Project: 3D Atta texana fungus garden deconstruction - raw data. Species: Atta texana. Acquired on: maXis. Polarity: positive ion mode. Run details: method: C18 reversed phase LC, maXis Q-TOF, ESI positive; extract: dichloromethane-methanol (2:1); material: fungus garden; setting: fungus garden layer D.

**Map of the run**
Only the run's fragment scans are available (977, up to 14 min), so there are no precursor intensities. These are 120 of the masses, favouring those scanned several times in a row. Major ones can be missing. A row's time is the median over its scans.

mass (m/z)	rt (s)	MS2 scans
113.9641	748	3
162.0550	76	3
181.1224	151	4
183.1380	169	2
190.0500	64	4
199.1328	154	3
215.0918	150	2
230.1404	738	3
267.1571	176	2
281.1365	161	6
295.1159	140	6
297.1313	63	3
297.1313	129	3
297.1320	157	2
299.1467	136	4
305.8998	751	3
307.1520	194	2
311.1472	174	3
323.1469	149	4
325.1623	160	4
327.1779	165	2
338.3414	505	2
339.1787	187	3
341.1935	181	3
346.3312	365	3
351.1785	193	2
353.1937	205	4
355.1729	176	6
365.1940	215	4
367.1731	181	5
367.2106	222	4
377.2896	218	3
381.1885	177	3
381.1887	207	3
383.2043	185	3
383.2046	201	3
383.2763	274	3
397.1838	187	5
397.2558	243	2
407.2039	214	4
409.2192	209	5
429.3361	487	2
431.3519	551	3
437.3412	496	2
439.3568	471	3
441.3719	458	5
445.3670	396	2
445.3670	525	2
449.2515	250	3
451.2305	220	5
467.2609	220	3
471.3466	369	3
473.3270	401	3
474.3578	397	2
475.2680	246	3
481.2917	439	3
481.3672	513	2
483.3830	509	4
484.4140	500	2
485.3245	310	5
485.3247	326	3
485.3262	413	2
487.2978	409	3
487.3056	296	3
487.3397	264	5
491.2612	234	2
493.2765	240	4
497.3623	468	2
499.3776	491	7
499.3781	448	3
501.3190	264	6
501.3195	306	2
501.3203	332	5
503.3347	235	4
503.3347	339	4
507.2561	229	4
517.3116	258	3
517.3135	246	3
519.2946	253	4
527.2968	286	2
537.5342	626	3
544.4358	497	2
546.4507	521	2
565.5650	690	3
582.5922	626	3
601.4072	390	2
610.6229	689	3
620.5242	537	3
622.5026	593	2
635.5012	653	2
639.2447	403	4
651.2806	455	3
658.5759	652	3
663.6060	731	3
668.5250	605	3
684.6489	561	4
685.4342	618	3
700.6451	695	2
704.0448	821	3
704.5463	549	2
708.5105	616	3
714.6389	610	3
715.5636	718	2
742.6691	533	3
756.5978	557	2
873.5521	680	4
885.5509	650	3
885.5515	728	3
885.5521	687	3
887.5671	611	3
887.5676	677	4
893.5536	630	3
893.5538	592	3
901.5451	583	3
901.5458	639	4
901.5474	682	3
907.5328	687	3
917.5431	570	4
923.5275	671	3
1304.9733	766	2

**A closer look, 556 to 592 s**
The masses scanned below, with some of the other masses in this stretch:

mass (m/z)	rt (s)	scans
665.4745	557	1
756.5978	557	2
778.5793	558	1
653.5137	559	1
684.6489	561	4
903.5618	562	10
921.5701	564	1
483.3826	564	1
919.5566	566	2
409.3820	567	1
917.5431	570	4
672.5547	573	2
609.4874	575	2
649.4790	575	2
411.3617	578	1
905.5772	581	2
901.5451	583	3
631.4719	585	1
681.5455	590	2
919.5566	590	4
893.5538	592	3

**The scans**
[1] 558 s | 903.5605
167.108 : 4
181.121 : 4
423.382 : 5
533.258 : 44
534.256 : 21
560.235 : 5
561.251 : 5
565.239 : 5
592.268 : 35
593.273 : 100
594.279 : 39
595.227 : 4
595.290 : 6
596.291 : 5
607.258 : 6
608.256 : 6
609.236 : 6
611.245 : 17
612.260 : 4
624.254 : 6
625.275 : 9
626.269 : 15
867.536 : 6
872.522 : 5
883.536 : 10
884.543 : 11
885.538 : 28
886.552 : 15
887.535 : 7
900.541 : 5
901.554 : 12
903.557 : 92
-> C55H75N4O7+; most likely C55H74N4O7 as [M+H]+. No structure assigned.
Annotated peaks: 887.535 C54H71N4O7+ (loss of CH4); 884.543 C55H72N4O6+•; 872.522 C54H70N3O7+ (loss of CH5N); 609.236 C34H33N4O7+; 595.290 C35H39N4O5+; 593.273 C35H37N4O5+; 592.268 C37H38NO6+; 561.251 C34H33N4O4+; 533.258 C35H35NO4+•; 423.382 C27H51O3+

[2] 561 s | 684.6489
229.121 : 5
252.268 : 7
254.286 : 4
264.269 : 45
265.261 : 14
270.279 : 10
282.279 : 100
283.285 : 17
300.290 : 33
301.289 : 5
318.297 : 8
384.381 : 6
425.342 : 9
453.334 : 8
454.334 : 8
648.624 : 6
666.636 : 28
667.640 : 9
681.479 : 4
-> Tentatively the lipid Cer 42:0;O4 (C42H85NO5, [M+H]+).
Annotated peaks: 666.636 C42H84NO4+ (loss of H2O); 301.289 C22H37+; 300.290 C18H38NO2+; 282.279 C18H36NO+; 270.279 C17H36NO+; 264.269 C18H34N+; 252.268 C17H34N+

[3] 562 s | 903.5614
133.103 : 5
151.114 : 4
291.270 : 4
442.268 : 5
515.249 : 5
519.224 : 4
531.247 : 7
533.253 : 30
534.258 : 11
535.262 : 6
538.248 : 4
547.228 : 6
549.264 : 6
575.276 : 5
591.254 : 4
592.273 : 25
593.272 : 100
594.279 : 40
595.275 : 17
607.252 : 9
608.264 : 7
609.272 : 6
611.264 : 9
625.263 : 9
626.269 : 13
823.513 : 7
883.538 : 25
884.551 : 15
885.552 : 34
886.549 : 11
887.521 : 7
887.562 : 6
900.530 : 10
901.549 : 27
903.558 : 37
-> Ion formula probably C55H75N4O7+. This scan alone may not settle the call.

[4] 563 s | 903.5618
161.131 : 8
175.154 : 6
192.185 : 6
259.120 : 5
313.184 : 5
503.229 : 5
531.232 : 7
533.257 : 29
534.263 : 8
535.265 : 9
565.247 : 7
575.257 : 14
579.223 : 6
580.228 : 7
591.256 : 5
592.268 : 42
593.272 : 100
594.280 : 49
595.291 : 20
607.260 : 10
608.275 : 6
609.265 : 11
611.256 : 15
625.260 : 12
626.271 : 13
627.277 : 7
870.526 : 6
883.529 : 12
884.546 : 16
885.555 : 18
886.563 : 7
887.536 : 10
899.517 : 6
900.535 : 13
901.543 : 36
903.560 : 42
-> C55H75N4O7+; most likely C55H74N4O7 as [M+H]+. No structure assigned.

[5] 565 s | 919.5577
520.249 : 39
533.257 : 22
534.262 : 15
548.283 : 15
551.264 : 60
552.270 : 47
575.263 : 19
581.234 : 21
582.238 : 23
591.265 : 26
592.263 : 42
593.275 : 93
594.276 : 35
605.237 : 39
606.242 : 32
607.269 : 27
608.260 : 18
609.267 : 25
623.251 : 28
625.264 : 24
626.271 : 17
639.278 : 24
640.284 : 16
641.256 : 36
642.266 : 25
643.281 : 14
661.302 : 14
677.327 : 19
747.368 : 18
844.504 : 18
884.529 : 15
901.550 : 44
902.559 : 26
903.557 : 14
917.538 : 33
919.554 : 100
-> C55H75N4O8+; most likely C55H74N4O8 as [M+H]+. No structure assigned. This scan alone may not settle the call.
Annotated peaks: 919.554 C55H75N4O8+ precursor; 902.559 C55H74N4O7+•; 901.550 C55H73N4O7+ (loss of H2O); 844.504 C53H68N2O7+•; 661.302 C39H41N4O6+; 642.266 C35H38N4O8+•; 639.278 C36H39N4O7+; 626.271 C37H40NO8+; 625.264 C35H37N4O7+; 623.251 C35H35N4O7+; 609.267 C35H37N4O6+; 608.260 C35H36N4O6+•; 607.269 C38H39O7+; 605.237 C35H33N4O6+; 593.275 C35H37N4O5+; 592.263 C32H38N3O8+; 582.238 C34H34N2O7+•; 552.270 C30H38N3O7+; 548.283 C27H40N4O8+•; 533.257 C35H35NO4+•; 520.249 C34H34NO4+

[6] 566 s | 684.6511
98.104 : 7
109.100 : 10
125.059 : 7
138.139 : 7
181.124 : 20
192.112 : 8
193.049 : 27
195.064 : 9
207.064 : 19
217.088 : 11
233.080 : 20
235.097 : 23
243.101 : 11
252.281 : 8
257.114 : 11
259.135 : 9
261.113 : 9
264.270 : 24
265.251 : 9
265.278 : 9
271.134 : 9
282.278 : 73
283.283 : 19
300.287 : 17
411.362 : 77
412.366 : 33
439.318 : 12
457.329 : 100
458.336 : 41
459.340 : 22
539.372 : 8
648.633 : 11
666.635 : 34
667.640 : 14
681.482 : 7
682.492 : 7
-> Ion formula probably C42H86NO5+. Much of the strong signal is not assigned to this ion.

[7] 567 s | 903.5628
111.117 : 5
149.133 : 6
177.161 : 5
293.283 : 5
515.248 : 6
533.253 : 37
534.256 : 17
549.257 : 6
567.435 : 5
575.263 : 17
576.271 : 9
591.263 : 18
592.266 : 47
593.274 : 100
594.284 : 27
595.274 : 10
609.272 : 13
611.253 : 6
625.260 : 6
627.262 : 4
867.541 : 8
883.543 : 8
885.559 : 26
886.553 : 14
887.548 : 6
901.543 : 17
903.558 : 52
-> Ion formula probably C55H75N4O7+.
Annotated peaks: 903.558 C55H75N4O7+ precursor; 867.541 C55H71N4O5+ (loss of 2 H2O); 609.272 C35H37N4O6+; 594.284 C37H40NO6+; 593.274 C35H37N4O5+; 592.266 C37H38NO6+; 591.263 C37H37NO6+•; 576.271 C32H38N3O7+; 575.263 C35H35N4O4+; 567.435 C32H59N2O6+; 549.257 C31H37N2O7+; 515.248 C26H35N4O7+; 293.283 C20H37O+; 149.133 C11H17+; 111.117 C8H15+

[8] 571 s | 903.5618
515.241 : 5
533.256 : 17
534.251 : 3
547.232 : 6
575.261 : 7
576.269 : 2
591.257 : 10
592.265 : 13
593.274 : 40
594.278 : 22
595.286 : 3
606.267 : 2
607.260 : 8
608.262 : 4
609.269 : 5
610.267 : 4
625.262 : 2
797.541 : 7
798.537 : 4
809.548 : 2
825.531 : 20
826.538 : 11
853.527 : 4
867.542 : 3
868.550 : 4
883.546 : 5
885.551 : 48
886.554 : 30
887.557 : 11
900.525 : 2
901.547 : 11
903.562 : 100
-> C55H75N4O7+; most likely C55H74N4O7 as [M+H]+. No structure assigned.
Annotated peaks: 903.562 C55H75N4O7+ precursor; 885.551 C55H73N4O6+ (loss of H2O); 867.542 C55H71N4O5+ (loss of 2 H2O); 853.527 C54H69N4O5+; 825.531 C53H69N4O4+ (loss of C2H6O3); 809.548 C51H73N2O6+ (loss of C4H2N2O); 798.537 C49H72N3O6+; 797.541 C54H71NO4+•; 625.262 C35H37N4O7+; 609.269 C35H37N4O6+; 608.262 C37H38NO7+; 593.274 C35H37N4O5+; 592.265 C35H36N4O5+•; 591.257 C35H35N4O5+; 576.269 C32H38N3O7+; 575.261 C32H37N3O7+•; 547.232 C33H31N4O4+; 533.256 C33H33N4O3+; 515.241 C32H35O6+

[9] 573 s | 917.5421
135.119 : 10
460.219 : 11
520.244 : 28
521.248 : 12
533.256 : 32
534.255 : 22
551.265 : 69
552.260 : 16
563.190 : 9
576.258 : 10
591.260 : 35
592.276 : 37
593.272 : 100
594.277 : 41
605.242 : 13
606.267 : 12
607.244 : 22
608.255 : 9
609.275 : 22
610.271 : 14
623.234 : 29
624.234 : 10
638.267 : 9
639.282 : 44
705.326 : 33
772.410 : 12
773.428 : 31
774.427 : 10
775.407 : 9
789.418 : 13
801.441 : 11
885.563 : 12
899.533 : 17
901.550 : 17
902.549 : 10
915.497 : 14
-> Ion formula probably C55H73N4O8+.
Annotated peaks: 899.533 C55H71N4O7+ (loss of H2O); 801.441 C54H59NO5+•; 789.418 C47H57N4O7+; 775.407 C46H55N4O7+; 705.326 C41H45N4O7+; 639.282 C36H39N4O7+; 624.234 C35H34N3O8+; 610.271 C41H38O5+•; 609.275 C37H39NO7+•; 607.244 C36H35N2O7+; 606.267 C32H38N4O8+•; 605.242 C35H33N4O6+; 592.276 C33H40N2O8+•; 591.260 C35H35N4O5+; 576.258 C33H38NO8+; 563.190 C32H27N4O6+; 552.260 C31H38NO8+; 534.255 C39H34O2+•; 533.256 C33H33N4O3+; 520.244 C29H34N3O6+

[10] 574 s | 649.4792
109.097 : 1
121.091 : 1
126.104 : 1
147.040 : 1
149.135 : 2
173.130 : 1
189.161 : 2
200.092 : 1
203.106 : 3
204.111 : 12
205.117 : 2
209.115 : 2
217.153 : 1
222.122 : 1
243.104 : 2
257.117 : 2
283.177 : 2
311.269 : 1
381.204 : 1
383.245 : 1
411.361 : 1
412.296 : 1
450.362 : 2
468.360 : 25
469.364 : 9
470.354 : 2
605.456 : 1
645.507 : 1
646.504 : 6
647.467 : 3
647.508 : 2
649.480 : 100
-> Ion formula probably C40H66NaO5+. Another ion of the same compound would help confirm this.
Annotated peaks: 649.480 C40H66NaO5+ precursor; 468.360 C31H48O3+•; 381.204 C22H30NaO4+; 257.117 C16H17O3+; 209.115 C10H18NaO3+; 203.106 C13H15O2+

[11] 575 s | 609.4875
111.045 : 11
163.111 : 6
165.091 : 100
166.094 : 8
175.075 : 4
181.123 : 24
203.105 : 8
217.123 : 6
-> Ion formula probably C40H65O4+.
Annotated peaks: 217.123 C14H17O2+; 203.105 C13H15O2+; 181.123 C11H17O2+; 175.075 C11H11O2+; 165.091 C10H13O2+; 163.111 C11H15O+

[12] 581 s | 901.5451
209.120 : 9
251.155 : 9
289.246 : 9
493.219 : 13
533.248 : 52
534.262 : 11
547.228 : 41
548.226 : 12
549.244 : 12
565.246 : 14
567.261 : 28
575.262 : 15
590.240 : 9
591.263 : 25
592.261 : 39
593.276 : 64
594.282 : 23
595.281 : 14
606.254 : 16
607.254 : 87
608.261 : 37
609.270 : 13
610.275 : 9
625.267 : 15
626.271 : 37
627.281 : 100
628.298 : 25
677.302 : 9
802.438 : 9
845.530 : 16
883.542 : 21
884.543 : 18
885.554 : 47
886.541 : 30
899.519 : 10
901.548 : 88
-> Ion formula probably C55H73N4O7+. The call may need more than this one scan.
Annotated peaks: 901.548 C55H73N4O7+ precursor; 884.543 C55H72N4O6+•; 802.438 C49H60N3O7+ (loss of C6H13N); 628.298 C36H42N3O7+; 627.281 C35H39N4O7+; 626.271 C35H38N4O7+•; 625.267 C35H37N4O7+; 609.270 C35H37N4O6+; 607.254 C35H35N4O6+; 593.276 C35H37N4O5+; 591.263 C37H37NO6+•; 567.261 C33H35N4O5+; 565.246 C33H33N4O5+; 548.226 C29H32N4O7+•; 547.228 C30H33N3O7+•; 493.219 C27H31N3O6+•; 251.155 C17H19N2+
Possible structures for C55H72N4O7 [M+H]+ (probability): C=Cc1c(C)c2cc3nc(c4c5[nH]c(cc6nc(cc1[nH]2)C(C=O)=C6CC)c(C)c5C(=O)C4(O)C(=O)OC)C(CCC(=O)OCC=C(C)CCCC(C)CCCC(C)CCCC(C)C)C3C, p=0.28; none of these, p=0.72

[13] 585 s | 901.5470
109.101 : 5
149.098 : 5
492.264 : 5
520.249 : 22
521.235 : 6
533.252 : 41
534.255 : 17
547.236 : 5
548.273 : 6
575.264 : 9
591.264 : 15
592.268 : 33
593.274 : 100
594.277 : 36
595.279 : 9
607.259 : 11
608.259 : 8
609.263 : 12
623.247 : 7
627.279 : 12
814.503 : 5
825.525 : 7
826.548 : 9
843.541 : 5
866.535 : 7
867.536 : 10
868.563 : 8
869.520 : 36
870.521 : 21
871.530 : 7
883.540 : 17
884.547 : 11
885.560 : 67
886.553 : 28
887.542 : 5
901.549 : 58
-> Ion formula probably C55H73N4O7+. Another ion of the same compound would help confirm this.
Annotated peaks: 901.549 C55H73N4O7+ precursor; 884.547 C55H72N4O6+•; 883.540 C55H71N4O6+ (loss of H2O); 869.520 C54H69N4O6+ (loss of CH4O); 843.541 C53H71N4O5+ (loss of C2H2O2); 826.548 C54H72N3O4+ (loss of CHNO3); 814.503 C53H68NO6+ (loss of C2H5N3O); 627.279 C35H39N4O7+; 623.247 C35H35N4O7+; 607.259 C37H37NO7+•; 593.274 C35H37N4O5+; 592.268 C37H38NO6+; 591.264 C37H37NO6+•; 575.264 C35H35N4O4+; 548.273 C31H38N3O6+; 547.236 C33H31N4O4+; 520.249 C34H34NO4+; 492.264 C32H34N3O2+; 109.101 C8H13+

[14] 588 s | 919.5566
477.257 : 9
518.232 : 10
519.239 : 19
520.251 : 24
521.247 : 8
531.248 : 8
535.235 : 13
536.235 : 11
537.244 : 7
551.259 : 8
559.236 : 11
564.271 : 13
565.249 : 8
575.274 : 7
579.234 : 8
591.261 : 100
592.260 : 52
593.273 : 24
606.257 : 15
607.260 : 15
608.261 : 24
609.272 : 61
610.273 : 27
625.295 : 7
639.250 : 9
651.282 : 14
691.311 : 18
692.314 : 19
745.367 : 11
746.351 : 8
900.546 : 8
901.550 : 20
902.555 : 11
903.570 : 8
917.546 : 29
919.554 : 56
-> Ion formula probably C55H75N4O8+.
Annotated peaks: 919.554 C55H75N4O8+ precursor; 902.555 C55H74N4O7+•; 901.550 C55H73N4O7+ (loss of H2O); 691.311 C40H43N4O7+; 651.282 C37H39N4O7+; 609.272 C35H37N4O6+; 608.261 C37H38NO7+; 606.257 C36H36N3O6+; 591.261 C35H35N4O5+; 575.274 C33H39N2O7+; 559.236 C34H31N4O4+; 535.235 C32H31N4O4+; 531.248 C31H35N2O6+; 520.251 C25H36N4O8+•; 518.232 C34H32NO4+

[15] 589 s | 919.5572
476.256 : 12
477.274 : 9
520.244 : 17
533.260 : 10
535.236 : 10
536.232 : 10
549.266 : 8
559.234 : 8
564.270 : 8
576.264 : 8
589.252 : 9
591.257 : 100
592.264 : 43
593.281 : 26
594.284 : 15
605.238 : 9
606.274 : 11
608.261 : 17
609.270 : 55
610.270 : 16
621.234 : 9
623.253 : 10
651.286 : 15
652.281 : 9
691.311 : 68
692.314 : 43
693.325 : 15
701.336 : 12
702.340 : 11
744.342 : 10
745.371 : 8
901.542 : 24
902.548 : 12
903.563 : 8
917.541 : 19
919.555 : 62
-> Ion formula probably C55H75N4O8+. This scan alone may not settle the call.
Annotated peaks: 919.555 C55H75N4O8+ precursor; 901.542 C55H73N4O7+ (loss of H2O); 745.371 C47H53O8+; 702.340 C44H48NO7+; 701.336 C44H47NO7+•; 693.325 C40H45N4O7+; 691.311 C40H43N4O7+; 621.234 C35H33N4O7+; 610.270 C36H38N2O7+•; 609.270 C35H37N4O6+; 608.261 C37H38NO7+; 606.274 C37H38N2O6+•; 605.238 C35H33N4O6+; 594.284 C37H40NO6+; 592.264 C32H38N3O8+; 589.252 C33H37N2O8+; 564.270 C31H38N3O7+; 549.266 C36H37O5+; 536.232 C33H32N2O5+•; 533.260 C26H37N4O8+; 520.244 C29H34N3O6+; 477.274 C29H37N2O4+

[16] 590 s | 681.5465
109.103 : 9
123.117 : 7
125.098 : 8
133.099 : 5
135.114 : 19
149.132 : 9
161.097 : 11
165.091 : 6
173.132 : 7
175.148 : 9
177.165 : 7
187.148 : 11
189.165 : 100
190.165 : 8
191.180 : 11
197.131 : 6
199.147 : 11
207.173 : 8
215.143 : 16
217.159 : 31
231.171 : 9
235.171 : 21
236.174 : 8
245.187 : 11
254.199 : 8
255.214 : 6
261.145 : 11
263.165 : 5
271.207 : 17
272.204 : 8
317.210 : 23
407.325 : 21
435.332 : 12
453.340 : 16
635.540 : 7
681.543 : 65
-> Ion formula C44H73O5+; adduct and structure open. This scan alone may not settle the call.
Annotated peaks: 681.543 C44H73O5+ precursor; 635.540 C43H71O3+ (loss of CH2O2); 317.210 C20H29O3+; 263.165 C16H23O3+; 217.159 C15H21O+; 215.143 C15H19O+; 207.173 C14H23O+; 199.147 C15H19+; 191.180 C14H23+; 189.165 C14H21+; 187.148 C14H19+; 175.148 C13H19+; 173.132 C13H17+; 165.091 C10H13O2+; 149.132 C11H17+; 123.117 C9H15+
Possible structures for C44H72O5 [M+H]+ (probability): C=C(C)C12CC(OC(=O)CCCCCCCCCCCCC)C3(CCC4(C)C(CCC5C6(C)CCC(O)C(C)(C)C6CCC54C)C13)C(=O)O2, p=0.12; none of these, p=0.88

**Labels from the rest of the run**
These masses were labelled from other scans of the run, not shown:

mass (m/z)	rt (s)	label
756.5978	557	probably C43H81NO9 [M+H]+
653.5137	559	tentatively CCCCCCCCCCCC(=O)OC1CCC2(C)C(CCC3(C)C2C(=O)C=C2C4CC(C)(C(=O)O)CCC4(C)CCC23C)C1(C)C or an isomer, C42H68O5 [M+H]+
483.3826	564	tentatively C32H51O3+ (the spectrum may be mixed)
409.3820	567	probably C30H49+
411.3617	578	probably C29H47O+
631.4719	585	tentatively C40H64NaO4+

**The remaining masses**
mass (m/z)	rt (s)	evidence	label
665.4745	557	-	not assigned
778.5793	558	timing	probably [M+Na]+ of the molecule that gives 756.5978 (C43H81NO9)
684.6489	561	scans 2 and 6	tentatively Cer 42:0;O4, C42H85NO5 [M+H]+
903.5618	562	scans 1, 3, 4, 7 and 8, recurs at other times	probably C55H74N4O7 [M+H]+ (perhaps background, or a peak's tail)
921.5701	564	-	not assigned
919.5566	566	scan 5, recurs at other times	probably C55H74N4O8 [M+H]+ (perhaps background, or a peak's tail)
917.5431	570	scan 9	tentatively C55H73N4O8+
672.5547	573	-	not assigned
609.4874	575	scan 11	tentatively C40H65O4+
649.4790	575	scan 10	tentatively C40H66NaO5+
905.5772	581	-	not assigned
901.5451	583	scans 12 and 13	tentatively C55H73N4O7+
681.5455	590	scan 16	probably C44H73O5+
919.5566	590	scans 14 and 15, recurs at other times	tentatively C55H75N4O8+ (perhaps background, or a peak's tail)
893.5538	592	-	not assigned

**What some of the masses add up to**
- At 557 s, 2 masses probably come from one molecule, C43H81NO9: 756.5978 [M+H]+ and 778.5793 [M+Na]+.